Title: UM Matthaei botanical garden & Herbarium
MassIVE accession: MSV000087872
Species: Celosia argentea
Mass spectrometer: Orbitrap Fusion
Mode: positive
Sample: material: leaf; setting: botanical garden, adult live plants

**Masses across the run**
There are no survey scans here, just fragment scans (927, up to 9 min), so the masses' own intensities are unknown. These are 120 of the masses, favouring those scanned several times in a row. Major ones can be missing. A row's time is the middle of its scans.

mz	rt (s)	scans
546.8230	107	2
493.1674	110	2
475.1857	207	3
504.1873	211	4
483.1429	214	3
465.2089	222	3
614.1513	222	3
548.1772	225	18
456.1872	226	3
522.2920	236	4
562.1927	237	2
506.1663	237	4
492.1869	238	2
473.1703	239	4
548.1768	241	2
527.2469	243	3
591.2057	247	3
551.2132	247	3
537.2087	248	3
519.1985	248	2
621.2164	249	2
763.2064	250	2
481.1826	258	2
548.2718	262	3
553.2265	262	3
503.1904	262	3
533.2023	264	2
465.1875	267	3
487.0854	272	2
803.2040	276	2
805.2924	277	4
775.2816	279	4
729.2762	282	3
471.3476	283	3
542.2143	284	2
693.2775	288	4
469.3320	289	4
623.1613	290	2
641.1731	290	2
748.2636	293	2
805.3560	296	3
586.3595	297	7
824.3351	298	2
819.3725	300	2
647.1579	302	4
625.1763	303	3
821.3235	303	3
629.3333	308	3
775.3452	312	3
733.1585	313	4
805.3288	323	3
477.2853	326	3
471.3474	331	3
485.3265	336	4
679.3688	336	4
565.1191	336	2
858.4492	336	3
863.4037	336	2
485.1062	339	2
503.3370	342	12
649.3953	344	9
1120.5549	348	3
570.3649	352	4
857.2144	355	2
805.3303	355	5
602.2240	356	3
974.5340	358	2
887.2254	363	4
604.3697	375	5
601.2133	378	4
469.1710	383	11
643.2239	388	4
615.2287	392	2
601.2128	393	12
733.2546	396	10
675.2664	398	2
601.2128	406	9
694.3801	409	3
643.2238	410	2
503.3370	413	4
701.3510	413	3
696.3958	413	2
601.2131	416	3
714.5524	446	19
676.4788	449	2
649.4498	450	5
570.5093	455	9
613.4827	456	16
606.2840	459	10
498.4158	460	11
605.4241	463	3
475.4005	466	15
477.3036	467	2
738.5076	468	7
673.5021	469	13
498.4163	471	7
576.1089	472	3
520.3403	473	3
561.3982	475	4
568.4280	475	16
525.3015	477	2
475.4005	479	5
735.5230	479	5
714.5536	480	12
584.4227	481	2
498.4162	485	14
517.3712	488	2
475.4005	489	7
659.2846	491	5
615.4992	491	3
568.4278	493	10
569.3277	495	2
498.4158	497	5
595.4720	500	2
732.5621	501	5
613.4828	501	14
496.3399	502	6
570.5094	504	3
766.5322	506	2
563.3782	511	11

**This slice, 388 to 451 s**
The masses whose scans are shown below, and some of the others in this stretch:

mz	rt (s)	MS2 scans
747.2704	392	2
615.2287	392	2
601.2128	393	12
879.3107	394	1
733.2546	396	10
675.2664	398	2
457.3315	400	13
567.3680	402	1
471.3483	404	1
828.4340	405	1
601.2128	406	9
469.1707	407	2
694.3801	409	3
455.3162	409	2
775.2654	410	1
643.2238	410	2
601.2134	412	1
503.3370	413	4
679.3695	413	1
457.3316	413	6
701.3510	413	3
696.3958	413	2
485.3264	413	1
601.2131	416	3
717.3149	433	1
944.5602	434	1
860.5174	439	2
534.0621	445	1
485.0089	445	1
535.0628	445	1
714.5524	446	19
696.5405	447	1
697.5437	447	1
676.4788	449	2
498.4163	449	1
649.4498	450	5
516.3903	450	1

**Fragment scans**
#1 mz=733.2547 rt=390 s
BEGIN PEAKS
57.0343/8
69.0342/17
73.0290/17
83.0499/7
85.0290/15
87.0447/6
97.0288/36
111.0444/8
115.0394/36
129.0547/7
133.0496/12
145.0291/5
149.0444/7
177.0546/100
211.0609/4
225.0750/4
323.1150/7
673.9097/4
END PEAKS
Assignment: Tentative composition C32H45O19+. Confidence 0.83.
Assigned peaks: 211.0609 = C10H11O5+ | 177.0546 = C10H9O3+ | 149.0444 = C5H9O5+ | 145.0291 = C9H5O2+ | 133.0496 = C5H9O4+ | 129.0547 = C6H9O3+ | 115.0394 = C5H7O3+ | 111.0444 = C6H7O2+ | 97.0288 = C5H5O2+ | 87.0447 = C4H7O2+ | 85.0290 = C4H5O2+ | 83.0499 = C5H7O+ | 73.0290 = C3H5O2+ | 69.0342 = C4H5O+ | 57.0343 = C3H5O+

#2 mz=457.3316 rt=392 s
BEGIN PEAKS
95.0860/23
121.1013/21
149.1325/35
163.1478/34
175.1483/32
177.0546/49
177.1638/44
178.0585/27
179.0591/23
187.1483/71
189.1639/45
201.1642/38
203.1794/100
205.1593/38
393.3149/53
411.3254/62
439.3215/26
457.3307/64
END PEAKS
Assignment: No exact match. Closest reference: Maslinic acid, CC1(C)CCC2(C(=O)O)CCC3(C)C(=CCC4C5(C)CC(O)C(O)C(C)(C)C5CCC43C)C2C1 ([M+H]+ 473.3625), shifted by -16.0313 (-CH4). Formula C29H44O4, [M+H]+. The formula is firmer than the structure.
Assigned peaks: 457.3307 = C29H45O4+ (precursor) | 411.3254 = C28H43O2+ | 393.3149 = C28H41O+ | 205.1593 = C14H21O+ | 203.1794 = C15H23+ | 201.1642 = C15H21+ | 189.1639 = C14H21+ | 187.1483 = C14H19+ | 177.1638 = C13H21+ | 175.1483 = C13H19+ | 163.1478 = C12H19+ | 149.1325 = C11H17+ | 121.1013 = C9H13+ | 95.0860 = C7H11+

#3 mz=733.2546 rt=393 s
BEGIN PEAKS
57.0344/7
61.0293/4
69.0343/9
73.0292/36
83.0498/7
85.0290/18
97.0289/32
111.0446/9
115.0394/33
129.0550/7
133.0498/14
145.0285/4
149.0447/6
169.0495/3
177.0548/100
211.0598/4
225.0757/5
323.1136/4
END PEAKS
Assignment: Tentative composition C32H45O19+. Confidence 0.83.
Assigned peaks: 323.1136 = C16H19O7+ | 225.0757 = C11H13O5+ | 211.0598 = C10H11O5+ | 177.0548 = C10H9O3+ | 149.0447 = C5H9O5+ | 145.0285 = C9H5O2+ | 133.0498 = C5H9O4+ | 129.0550 = C6H9O3+ | 115.0394 = C5H7O3+ | 111.0446 = C6H7O2+ | 97.0289 = C5H5O2+ | 85.0290 = C4H5O2+ | 83.0498 = C5H7O+ | 73.0292 = C3H5O2+ | 69.0343 = C4H5O+ | 57.0344 = C3H5O+

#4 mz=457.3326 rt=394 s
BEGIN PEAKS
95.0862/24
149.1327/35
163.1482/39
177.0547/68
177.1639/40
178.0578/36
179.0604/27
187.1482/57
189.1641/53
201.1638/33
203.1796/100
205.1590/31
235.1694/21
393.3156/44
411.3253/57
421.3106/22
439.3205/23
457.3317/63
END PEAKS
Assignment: Ion C29H45O4+, likely [M+H]+ of C29H44O4; structure open. Confidence 0.73. Class: Prenol lipids.
Assigned peaks: 457.3317 = C29H45O4+ (precursor) | 439.3205 = C29H43O3+ | 421.3106 = C29H41O2+ | 411.3253 = C28H43O2+ | 393.3156 = C28H41O+ | 235.1694 = C15H23O2+ | 205.1590 = C14H21O+ | 203.1796 = C15H23+ | 201.1638 = C15H21+ | 189.1641 = C14H21+ | 187.1482 = C14H19+ | 177.1639 = C13H21+ | 177.0547 = C10H9O3+ | 163.1482 = C12H19+ | 149.1327 = C11H17+ | 95.0862 = C7H11+

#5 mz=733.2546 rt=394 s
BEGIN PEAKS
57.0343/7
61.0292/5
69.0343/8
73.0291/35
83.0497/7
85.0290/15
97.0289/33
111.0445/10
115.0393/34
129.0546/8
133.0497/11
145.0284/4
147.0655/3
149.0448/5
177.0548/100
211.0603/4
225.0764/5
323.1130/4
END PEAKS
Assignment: Tentative composition C32H45O19+. Confidence 0.83.
Assigned peaks: 323.1130 = C16H19O7+ | 225.0764 = C11H13O5+ | 211.0603 = C10H11O5+ | 177.0548 = C10H9O3+ | 149.0448 = C5H9O5+ | 145.0284 = C9H5O2+ | 133.0497 = C5H9O4+ | 129.0546 = C6H9O3+ | 115.0393 = C5H7O3+ | 111.0445 = C6H7O2+ | 97.0289 = C5H5O2+ | 85.0290 = C4H5O2+ | 83.0497 = C5H7O+ | 73.0291 = C3H5O2+ | 69.0343 = C4H5O+ | 61.0292 = C2H5O2+ | 57.0343 = C3H5O+

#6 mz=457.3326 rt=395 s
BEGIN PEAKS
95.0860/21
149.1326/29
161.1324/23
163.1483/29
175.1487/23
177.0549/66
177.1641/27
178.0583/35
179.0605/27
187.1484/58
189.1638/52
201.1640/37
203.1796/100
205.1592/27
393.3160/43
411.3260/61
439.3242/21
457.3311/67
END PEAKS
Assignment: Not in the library, but it fragments like Maslinic acid (CC1(C)CCC2(C(=O)O)CCC3(C)C(=CCC4C5(C)CC(O)C(O)C(C)(C)C5CCC43C)C2C1) offset by -16.0313 = -CH4. So [M+H]+ of C29H44O4. The scaffold is a hypothesis.
Assigned peaks: 457.3311 = C29H45O4+ (precursor) | 411.3260 = C28H43O2+ | 393.3160 = C28H41O+ | 205.1592 = C14H21O+ | 203.1796 = C15H23+ | 201.1640 = C15H21+ | 189.1638 = C14H21+ | 187.1484 = C14H19+ | 177.1641 = C13H21+ | 175.1487 = C13H19+ | 163.1483 = C12H19+ | 161.1324 = C12H17+ | 149.1326 = C11H17+ | 95.0860 = C7H11+

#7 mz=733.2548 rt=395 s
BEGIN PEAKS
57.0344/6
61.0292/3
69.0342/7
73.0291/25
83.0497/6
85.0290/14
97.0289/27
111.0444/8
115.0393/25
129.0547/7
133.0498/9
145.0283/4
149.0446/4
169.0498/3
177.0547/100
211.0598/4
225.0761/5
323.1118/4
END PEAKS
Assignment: Tentative composition C32H45O19+. Confidence 0.83.
Assigned peaks: 225.0761 = C11H13O5+ | 177.0547 = C10H9O3+ | 133.0498 = C5H9O4+ | 129.0547 = C6H9O3+ | 115.0393 = C5H7O3+ | 111.0444 = C6H7O2+ | 97.0289 = C5H5O2+ | 85.0290 = C4H5O2+ | 83.0497 = C5H7O+ | 73.0291 = C3H5O2+ | 69.0342 = C4H5O+ | 57.0344 = C3H5O+

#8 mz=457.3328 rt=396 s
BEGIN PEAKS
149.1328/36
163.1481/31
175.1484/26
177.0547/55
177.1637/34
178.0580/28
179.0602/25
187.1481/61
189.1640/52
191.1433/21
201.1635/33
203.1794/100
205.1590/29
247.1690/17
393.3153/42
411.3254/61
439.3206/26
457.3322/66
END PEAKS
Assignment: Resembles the [M+H]+ spectrum of Maslinic acid (CC1(C)CCC2(C(=O)O)CCC3(C)C(=CCC4C5(C)CC(O)C(O)C(C)(C)C5CCC43C)C2C1, m/z 473.3625); the precursor differs by -CH4. So [M+H]+ of C29H44O4. The scaffold is a hypothesis.
Assigned peaks: 457.3322 = C29H45O4+ (precursor) | 411.3254 = C28H43O2+ | 393.3153 = C28H41O+ | 205.1590 = C14H21O+ | 203.1794 = C15H23+ | 201.1635 = C15H21+ | 191.1433 = C13H19O+ | 189.1640 = C14H21+ | 187.1481 = C14H19+ | 177.1637 = C13H21+ | 175.1484 = C13H19+ | 163.1481 = C12H19+ | 149.1328 = C11H17+

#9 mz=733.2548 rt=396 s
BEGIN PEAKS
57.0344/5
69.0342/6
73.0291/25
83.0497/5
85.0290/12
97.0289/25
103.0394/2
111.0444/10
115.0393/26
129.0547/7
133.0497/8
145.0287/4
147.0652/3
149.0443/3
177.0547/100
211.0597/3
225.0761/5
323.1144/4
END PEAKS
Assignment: Tentative composition C32H45O19+. Confidence 0.83.
Assigned peaks: 225.0761 = C11H13O5+ | 177.0547 = C10H9O3+ | 145.0287 = C9H5O2+ | 133.0497 = C5H9O4+ | 129.0547 = C6H9O3+ | 115.0393 = C5H7O3+ | 111.0444 = C6H7O2+ | 97.0289 = C5H5O2+ | 85.0290 = C4H5O2+ | 83.0497 = C5H7O+ | 73.0291 = C3H5O2+ | 69.0342 = C4H5O+ | 57.0344 = C3H5O+

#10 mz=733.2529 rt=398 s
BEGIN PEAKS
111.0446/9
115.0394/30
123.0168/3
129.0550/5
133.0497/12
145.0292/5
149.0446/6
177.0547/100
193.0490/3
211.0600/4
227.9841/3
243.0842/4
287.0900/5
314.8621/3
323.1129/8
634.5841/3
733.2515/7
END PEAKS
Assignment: Tentative composition C32H45O19+. Confidence 0.83.
Assigned peaks: 733.2515 = C32H45O19+ (precursor) | 323.1129 = C16H19O7+ | 211.0600 = C10H11O5+ | 177.0547 = C10H9O3+ | 149.0446 = C5H9O5+ | 145.0292 = C9H5O2+ | 133.0497 = C5H9O4+ | 129.0550 = C6H9O3+ | 115.0394 = C5H7O3+ | 111.0446 = C6H7O2+

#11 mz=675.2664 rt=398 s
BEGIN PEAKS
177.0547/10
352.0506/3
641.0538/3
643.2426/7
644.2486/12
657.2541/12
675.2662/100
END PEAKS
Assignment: Tentative formulas, best first: C35H39N4O10+ 0.22; C29H48NaO14S+ 0.13. Neutral losses: CH4O to 643.2426.

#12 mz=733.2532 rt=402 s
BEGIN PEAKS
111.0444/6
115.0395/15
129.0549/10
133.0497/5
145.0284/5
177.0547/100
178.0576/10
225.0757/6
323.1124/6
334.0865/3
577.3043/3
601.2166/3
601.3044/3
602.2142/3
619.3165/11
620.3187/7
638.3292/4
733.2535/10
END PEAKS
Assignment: Tentative composition C32H45O19+. A better scan would help confirm this. Confidence 0.82.
Assigned peaks: 733.2535 = C32H45O19+ (precursor) | 323.1124 = C16H19O7+ | 225.0757 = C11H13O5+ | 177.0547 = C10H9O3+ | 145.0284 = C9H5O2+ | 133.0497 = C5H9O4+ | 129.0549 = C6H9O3+ | 115.0395 = C5H7O3+ | 111.0444 = C6H7O2+

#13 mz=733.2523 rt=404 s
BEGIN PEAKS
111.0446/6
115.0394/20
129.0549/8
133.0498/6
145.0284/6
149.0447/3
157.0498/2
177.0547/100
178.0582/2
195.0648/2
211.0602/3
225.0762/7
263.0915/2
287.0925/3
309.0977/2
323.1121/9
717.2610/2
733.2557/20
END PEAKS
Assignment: Tentative composition C32H45O19+. Confidence 0.83.
Assigned peaks: 733.2557 = C32H45O19+ (precursor) | 323.1121 = C16H19O7+ | 225.0762 = C11H13O5+ | 177.0547 = C10H9O3+ | 145.0284 = C9H5O2+ | 133.0498 = C5H9O4+ | 129.0549 = C6H9O3+ | 115.0394 = C5H7O3+ | 111.0446 = C6H7O2+

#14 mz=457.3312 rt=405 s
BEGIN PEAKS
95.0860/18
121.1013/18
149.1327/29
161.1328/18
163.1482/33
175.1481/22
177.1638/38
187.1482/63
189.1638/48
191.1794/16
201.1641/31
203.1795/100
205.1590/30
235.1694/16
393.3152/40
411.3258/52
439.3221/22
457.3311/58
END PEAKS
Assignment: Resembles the [M+H]+ spectrum of Maslinic acid (CC1(C)CCC2(C(=O)O)CCC3(C)C(=CCC4C5(C)CC(O)C(O)C(C)(C)C5CCC43C)C2C1, m/z 473.3625); the precursor differs by -CH4. Likely C29H44O4, observed as [M+H]+. The link is tentative.
Assigned peaks: 457.3311 = C29H45O4+ (precursor) | 439.3221 = C29H43O3+ | 411.3258 = C28H43O2+ | 393.3152 = C28H41O+ | 205.1590 = C14H21O+ | 203.1795 = C15H23+ | 201.1641 = C15H21+ | 191.1794 = C14H23+ | 189.1638 = C14H21+ | 187.1482 = C14H19+ | 177.1638 = C13H21+ | 175.1481 = C13H19+ | 163.1482 = C12H19+ | 161.1328 = C12H17+ | 149.1327 = C11H17+ | 121.1013 = C9H13+ | 95.0860 = C7H11+

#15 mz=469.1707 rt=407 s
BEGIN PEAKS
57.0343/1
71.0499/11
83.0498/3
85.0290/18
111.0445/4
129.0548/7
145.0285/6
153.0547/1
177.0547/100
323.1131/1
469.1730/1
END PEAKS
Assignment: Ion formula C22H29O11+; adduct and structure open. Confidence 0.98.
Assigned peaks: 469.1730 = C22H29O11+ (precursor) | 177.0547 = C10H9O3+ | 145.0285 = C9H5O2+ | 129.0548 = C6H9O3+ | 85.0290 = C4H5O2+ | 71.0499 = C4H7O+

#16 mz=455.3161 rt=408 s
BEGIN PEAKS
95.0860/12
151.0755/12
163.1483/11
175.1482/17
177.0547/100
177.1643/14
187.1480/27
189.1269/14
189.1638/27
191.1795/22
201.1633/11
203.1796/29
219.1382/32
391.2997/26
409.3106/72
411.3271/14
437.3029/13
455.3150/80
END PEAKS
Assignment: Ion formula C29H43O4+; adduct and structure open. Confidence 0.95.
Assigned peaks: 455.3150 = C29H43O4+ (precursor) | 411.3271 = C28H43O2+ | 409.3106 = C28H41O2+ | 391.2997 = C28H39O+ | 219.1382 = C14H19O2+ | 203.1796 = C15H23+ | 201.1633 = C15H21+ | 191.1795 = C14H23+ | 189.1638 = C14H21+ | 189.1269 = C13H17O+ | 187.1480 = C14H19+ | 177.1643 = C13H21+ | 177.0547 = C10H9O3+ | 175.1482 = C13H19+ | 163.1483 = C12H19+ | 151.0755 = C9H11O2+ | 95.0860 = C7H11+

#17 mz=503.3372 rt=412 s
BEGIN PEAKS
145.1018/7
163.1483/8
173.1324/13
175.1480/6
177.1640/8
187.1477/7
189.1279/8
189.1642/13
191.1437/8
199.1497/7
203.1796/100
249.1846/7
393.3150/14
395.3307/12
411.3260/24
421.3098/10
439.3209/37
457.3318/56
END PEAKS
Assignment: [M+H]+ of C30H46O6; probably Medicagenic acid, CC1(C)CCC2(C(=O)O)CCC3(C)C(=CCC4C5(C)CC(O)C(O)C(C)(C(=O)O)C5CCC43C)C2C1 or a near isomer. Confidence 0.82.
Structure candidates for C30H46O6 [M+H]+, most likely first: Medicagenic acid, CC1(C)CCC2(C(=O)O)CCC3(C)C(=CCC4C5(C)CC(O)C(O)C(C)(C(=O)O)C5CCC43C)C2C1, p=30% | not listed, p=70%
Assigned peaks: 457.3318 = C29H45O4+ | 439.3209 = C29H43O3+ | 421.3098 = C29H41O2+ | 411.3260 = C28H43O2+ | 395.3307 = C28H43O+ | 393.3150 = C28H41O+ | 249.1846 = C16H25O2+ | 203.1796 = C15H23+ | 191.1437 = C13H19O+ | 189.1642 = C14H21+ | 189.1279 = C13H17O+ | 187.1477 = C14H19+ | 177.1640 = C13H21+ | 175.1480 = C13H19+ | 173.1324 = C13H17+ | 163.1483 = C12H19+ | 145.1018 = C11H13+

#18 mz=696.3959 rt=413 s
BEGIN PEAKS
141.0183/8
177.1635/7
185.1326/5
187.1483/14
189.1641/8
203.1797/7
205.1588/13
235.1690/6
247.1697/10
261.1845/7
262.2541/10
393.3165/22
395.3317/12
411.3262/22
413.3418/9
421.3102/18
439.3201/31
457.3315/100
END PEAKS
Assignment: [M+NH4]+ of C36H54O12; probably Medicagenic acid 3-O-b-glucuronide, CC1(C)CCC2(C(=O)O)CCC3(C)C(=CCC4C5(C)CC(O)C(OC6OC(C(=O)O)C(O)C(O)C6O)C(C)(C(=O)O)C5CCC43C)C2C1 or a near isomer. Confidence 0.79.
Structure candidates for C36H54O12 [M+NH4]+, most likely first: Medicagenic acid 3-O-b-glucuronide, CC1(C)CCC2(C(=O)O)CCC3(C)C(=CCC4C5(C)CC(O)C(OC6OC(C(=O)O)C(O)C(O)C6O)C(C)(C(=O)O)C5CCC43C)C2C1, p=10% | not listed, p=90%
Assigned peaks: 457.3315 = C29H45O4+ | 439.3201 = C29H43O3+ | 421.3102 = C29H41O2+ | 413.3418 = C28H45O2+ | 411.3262 = C28H43O2+ | 395.3317 = C28H43O+ | 393.3165 = C28H41O+ | 262.2541 = C18H32N+ | 261.1845 = C17H25O2+ | 247.1697 = C16H23O2+ | 235.1690 = C15H23O2+ | 205.1588 = C14H21O+ | 203.1797 = C15H23+ | 189.1641 = C14H21+ | 187.1483 = C14H19+ | 185.1326 = C14H17+ | 177.1635 = C13H21+ | 141.0183 = C6H5O4+

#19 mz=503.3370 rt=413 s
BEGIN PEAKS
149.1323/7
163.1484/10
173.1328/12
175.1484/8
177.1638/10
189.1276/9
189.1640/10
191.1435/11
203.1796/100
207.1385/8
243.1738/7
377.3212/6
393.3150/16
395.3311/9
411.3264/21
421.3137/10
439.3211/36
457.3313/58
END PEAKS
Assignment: [M+H]+ of C30H46O6; probably Medicagenic acid, CC1(C)CCC2(C(=O)O)CCC3(C)C(=CCC4C5(C)CC(O)C(O)C(C)(C(=O)O)C5CCC43C)C2C1 or a near isomer. Confidence 0.82.
Structure candidates for C30H46O6 [M+H]+, most likely first: Medicagenic acid, CC1(C)CCC2(C(=O)O)CCC3(C)C(=CCC4C5(C)CC(O)C(O)C(C)(C(=O)O)C5CCC43C)C2C1, p=30% | not listed, p=70%
Assigned peaks: 457.3313 = C29H45O4+ | 439.3211 = C29H43O3+ | 411.3264 = C28H43O2+ | 395.3311 = C28H43O+ | 393.3150 = C28H41O+ | 377.3212 = C28H41+ | 243.1738 = C17H23O+ | 207.1385 = C13H19O2+ | 203.1796 = C15H23+ | 191.1435 = C13H19O+ | 189.1640 = C14H21+ | 189.1276 = C13H17O+ | 177.1638 = C13H21+ | 175.1484 = C13H19+ | 173.1328 = C13H17+ | 163.1484 = C12H19+ | 149.1323 = C11H17+

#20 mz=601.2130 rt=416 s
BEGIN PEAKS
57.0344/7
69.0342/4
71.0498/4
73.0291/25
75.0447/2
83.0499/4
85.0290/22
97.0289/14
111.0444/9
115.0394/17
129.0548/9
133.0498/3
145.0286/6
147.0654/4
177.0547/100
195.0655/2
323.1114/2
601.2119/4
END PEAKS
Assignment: Ion formula C27H37O15+; adduct and structure open. Confidence 0.96.
Assigned peaks: 601.2119 = C27H37O15+ (precursor) | 177.0547 = C10H9O3+ | 145.0286 = C9H5O2+ | 129.0548 = C6H9O3+ | 115.0394 = C5H7O3+ | 111.0444 = C6H7O2+ | 97.0289 = C5H5O2+ | 85.0290 = C4H5O2+ | 83.0499 = C5H7O+ | 73.0291 = C3H5O2+ | 71.0498 = C4H7O+ | 69.0342 = C4H5O+ | 57.0344 = C3H5O+

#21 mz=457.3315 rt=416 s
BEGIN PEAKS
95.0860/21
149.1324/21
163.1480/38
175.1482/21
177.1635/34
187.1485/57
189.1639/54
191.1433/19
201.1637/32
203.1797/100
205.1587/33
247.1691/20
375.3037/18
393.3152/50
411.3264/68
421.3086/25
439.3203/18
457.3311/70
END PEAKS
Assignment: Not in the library, but it fragments like Maslinic acid (CC1(C)CCC2(C(=O)O)CCC3(C)C(=CCC4C5(C)CC(O)C(O)C(C)(C)C5CCC43C)C2C1) offset by -16.0313 = -CH4. That gives C29H44O4 ([M+H]+). The scaffold is a hypothesis.
Assigned peaks: 457.3311 = C29H45O4+ (precursor) | 411.3264 = C28H43O2+ | 393.3152 = C28H41O+ | 375.3037 = C28H39+ | 205.1587 = C14H21O+ | 203.1797 = C15H23+ | 201.1637 = C15H21+ | 191.1433 = C13H19O+ | 189.1639 = C14H21+ | 187.1485 = C14H19+ | 177.1635 = C13H21+ | 175.1482 = C13H19+ | 163.1480 = C12H19+ | 149.1324 = C11H17+ | 95.0860 = C7H11+

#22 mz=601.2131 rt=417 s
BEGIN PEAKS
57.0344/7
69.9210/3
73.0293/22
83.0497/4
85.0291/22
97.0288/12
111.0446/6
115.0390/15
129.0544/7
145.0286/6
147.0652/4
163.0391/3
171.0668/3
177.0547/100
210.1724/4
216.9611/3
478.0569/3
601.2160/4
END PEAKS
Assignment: Ion formula C27H37O15+; adduct and structure open. Confidence 0.96.
Assigned peaks: 601.2160 = C27H37O15+ (precursor) | 177.0547 = C10H9O3+ | 145.0286 = C9H5O2+ | 129.0544 = C6H9O3+ | 115.0390 = C5H7O3+ | 111.0446 = C6H7O2+ | 97.0288 = C5H5O2+ | 85.0291 = C4H5O2+ | 83.0497 = C5H7O+ | 73.0293 = C3H5O2+ | 57.0344 = C3H5O+

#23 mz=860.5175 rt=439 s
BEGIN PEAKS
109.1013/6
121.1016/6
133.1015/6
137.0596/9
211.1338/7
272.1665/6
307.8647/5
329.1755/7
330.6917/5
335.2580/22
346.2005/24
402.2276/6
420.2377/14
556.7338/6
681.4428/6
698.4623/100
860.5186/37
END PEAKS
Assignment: Small ions: 133.1015 C10H13+, 121.1016 C9H13+, 109.1013 C8H13+.

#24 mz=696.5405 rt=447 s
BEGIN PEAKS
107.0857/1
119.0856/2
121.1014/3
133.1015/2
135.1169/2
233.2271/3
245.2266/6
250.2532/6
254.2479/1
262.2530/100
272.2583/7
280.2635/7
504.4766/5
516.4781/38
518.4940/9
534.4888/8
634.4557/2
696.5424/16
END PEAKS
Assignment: Ion C40H74NO8+, likely [M+H]+ of C40H73NO8; structure open. Confidence 0.97. Class: Sphingolipids.
Assigned peaks: 696.5424 = C40H74NO8+ (precursor) | 534.4888 = C34H64NO3+ | 518.4940 = C34H64NO2+ | 516.4781 = C34H62NO2+ | 504.4766 = C33H62NO2+ | 280.2635 = C18H34NO+ | 272.2583 = C16H34NO2+ | 262.2530 = C18H32N+ | 250.2532 = C17H32N+ | 245.2266 = C18H29+

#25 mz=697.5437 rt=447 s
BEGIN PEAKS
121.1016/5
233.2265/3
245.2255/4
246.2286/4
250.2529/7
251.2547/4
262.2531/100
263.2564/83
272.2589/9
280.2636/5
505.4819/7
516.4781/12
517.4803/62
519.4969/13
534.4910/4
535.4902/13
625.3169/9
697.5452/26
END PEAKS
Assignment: Ion formula C40H74NO8+; adduct and structure open. What was isolated is the M+1 isotope of that ion.

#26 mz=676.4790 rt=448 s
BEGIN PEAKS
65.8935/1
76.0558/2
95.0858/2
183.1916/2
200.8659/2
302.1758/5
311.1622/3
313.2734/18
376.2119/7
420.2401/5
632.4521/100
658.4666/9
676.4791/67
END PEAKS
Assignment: Formula only (level 4): C39H65NO8, [M+H]+.
Assigned peaks: 676.4791 = C39H66NO8+ (precursor) | 658.4666 = C39H64NO7+ | 632.4521 = C37H62NO7+ | 420.2401 = C23H34NO6+ | 376.2119 = C21H30NO5+ | 313.2734 = C19H37O3+ | 302.1758 = C18H24NO3+

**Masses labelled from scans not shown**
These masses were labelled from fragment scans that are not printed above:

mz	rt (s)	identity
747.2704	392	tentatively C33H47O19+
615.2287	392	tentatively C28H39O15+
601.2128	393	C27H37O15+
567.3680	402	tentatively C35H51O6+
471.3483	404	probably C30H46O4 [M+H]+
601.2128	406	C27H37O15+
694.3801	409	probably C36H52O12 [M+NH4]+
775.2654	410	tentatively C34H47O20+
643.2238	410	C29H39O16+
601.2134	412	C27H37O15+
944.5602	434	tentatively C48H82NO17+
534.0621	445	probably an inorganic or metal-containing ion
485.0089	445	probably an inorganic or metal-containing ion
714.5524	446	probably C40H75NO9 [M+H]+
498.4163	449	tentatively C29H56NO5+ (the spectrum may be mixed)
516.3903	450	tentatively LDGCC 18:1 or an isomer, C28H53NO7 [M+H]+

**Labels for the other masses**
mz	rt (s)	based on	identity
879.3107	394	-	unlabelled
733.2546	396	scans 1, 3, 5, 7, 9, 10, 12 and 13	tentatively C32H45O19+
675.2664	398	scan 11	unlabelled
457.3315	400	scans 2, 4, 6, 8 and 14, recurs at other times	probably C29H44O4 [M+H]+ (perhaps background, or a peak's tail)
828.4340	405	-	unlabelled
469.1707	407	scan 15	C22H29O11+
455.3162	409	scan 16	C29H43O4+
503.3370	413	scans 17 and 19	likely Medicagenic acid or an isomer, C30H46O6 [M+H]+
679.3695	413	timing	probably [M+H]+ of the molecule that gives 696.3958 (likely Medicagenic acid 3-O-b-glucuronide or an isomer)
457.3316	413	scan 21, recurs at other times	probably C29H44O4 [M+H]+ (perhaps background, or a peak's tail)
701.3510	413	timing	probably [M+Na]+ of the molecule that gives 696.3958 (likely Medicagenic acid 3-O-b-glucuronide or an isomer)
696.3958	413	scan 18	likely Medicagenic acid 3-O-b-glucuronide or an isomer, C36H54O12 [M+NH4]+
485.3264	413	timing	probably [M+H-H2O]+ of the molecule that gives 503.3370 (likely Medicagenic acid or an isomer)
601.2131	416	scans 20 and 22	C27H37O15+
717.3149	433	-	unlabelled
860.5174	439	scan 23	unlabelled
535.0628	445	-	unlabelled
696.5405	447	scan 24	probably C40H73NO8 [M+H]+
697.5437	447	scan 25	perhaps an isotope peak of C40H74NO8+
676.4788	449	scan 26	probably C39H65NO8 [M+H]+
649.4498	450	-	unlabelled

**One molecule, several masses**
- At 413 s, 2 masses probably come from one molecule, likely Medicagenic acid or an isomer (C30H46O6): 503.3370 [M+H]+ and 485.3264 [M+H-H2O]+.
- At 413 s, 3 masses probably come from one molecule, likely Medicagenic acid 3-O-b-glucuronide or an isomer (C36H54O12): 696.3958 [M+NH4]+, 679.3695 [M+H]+ and 701.3510 [M+Na]+.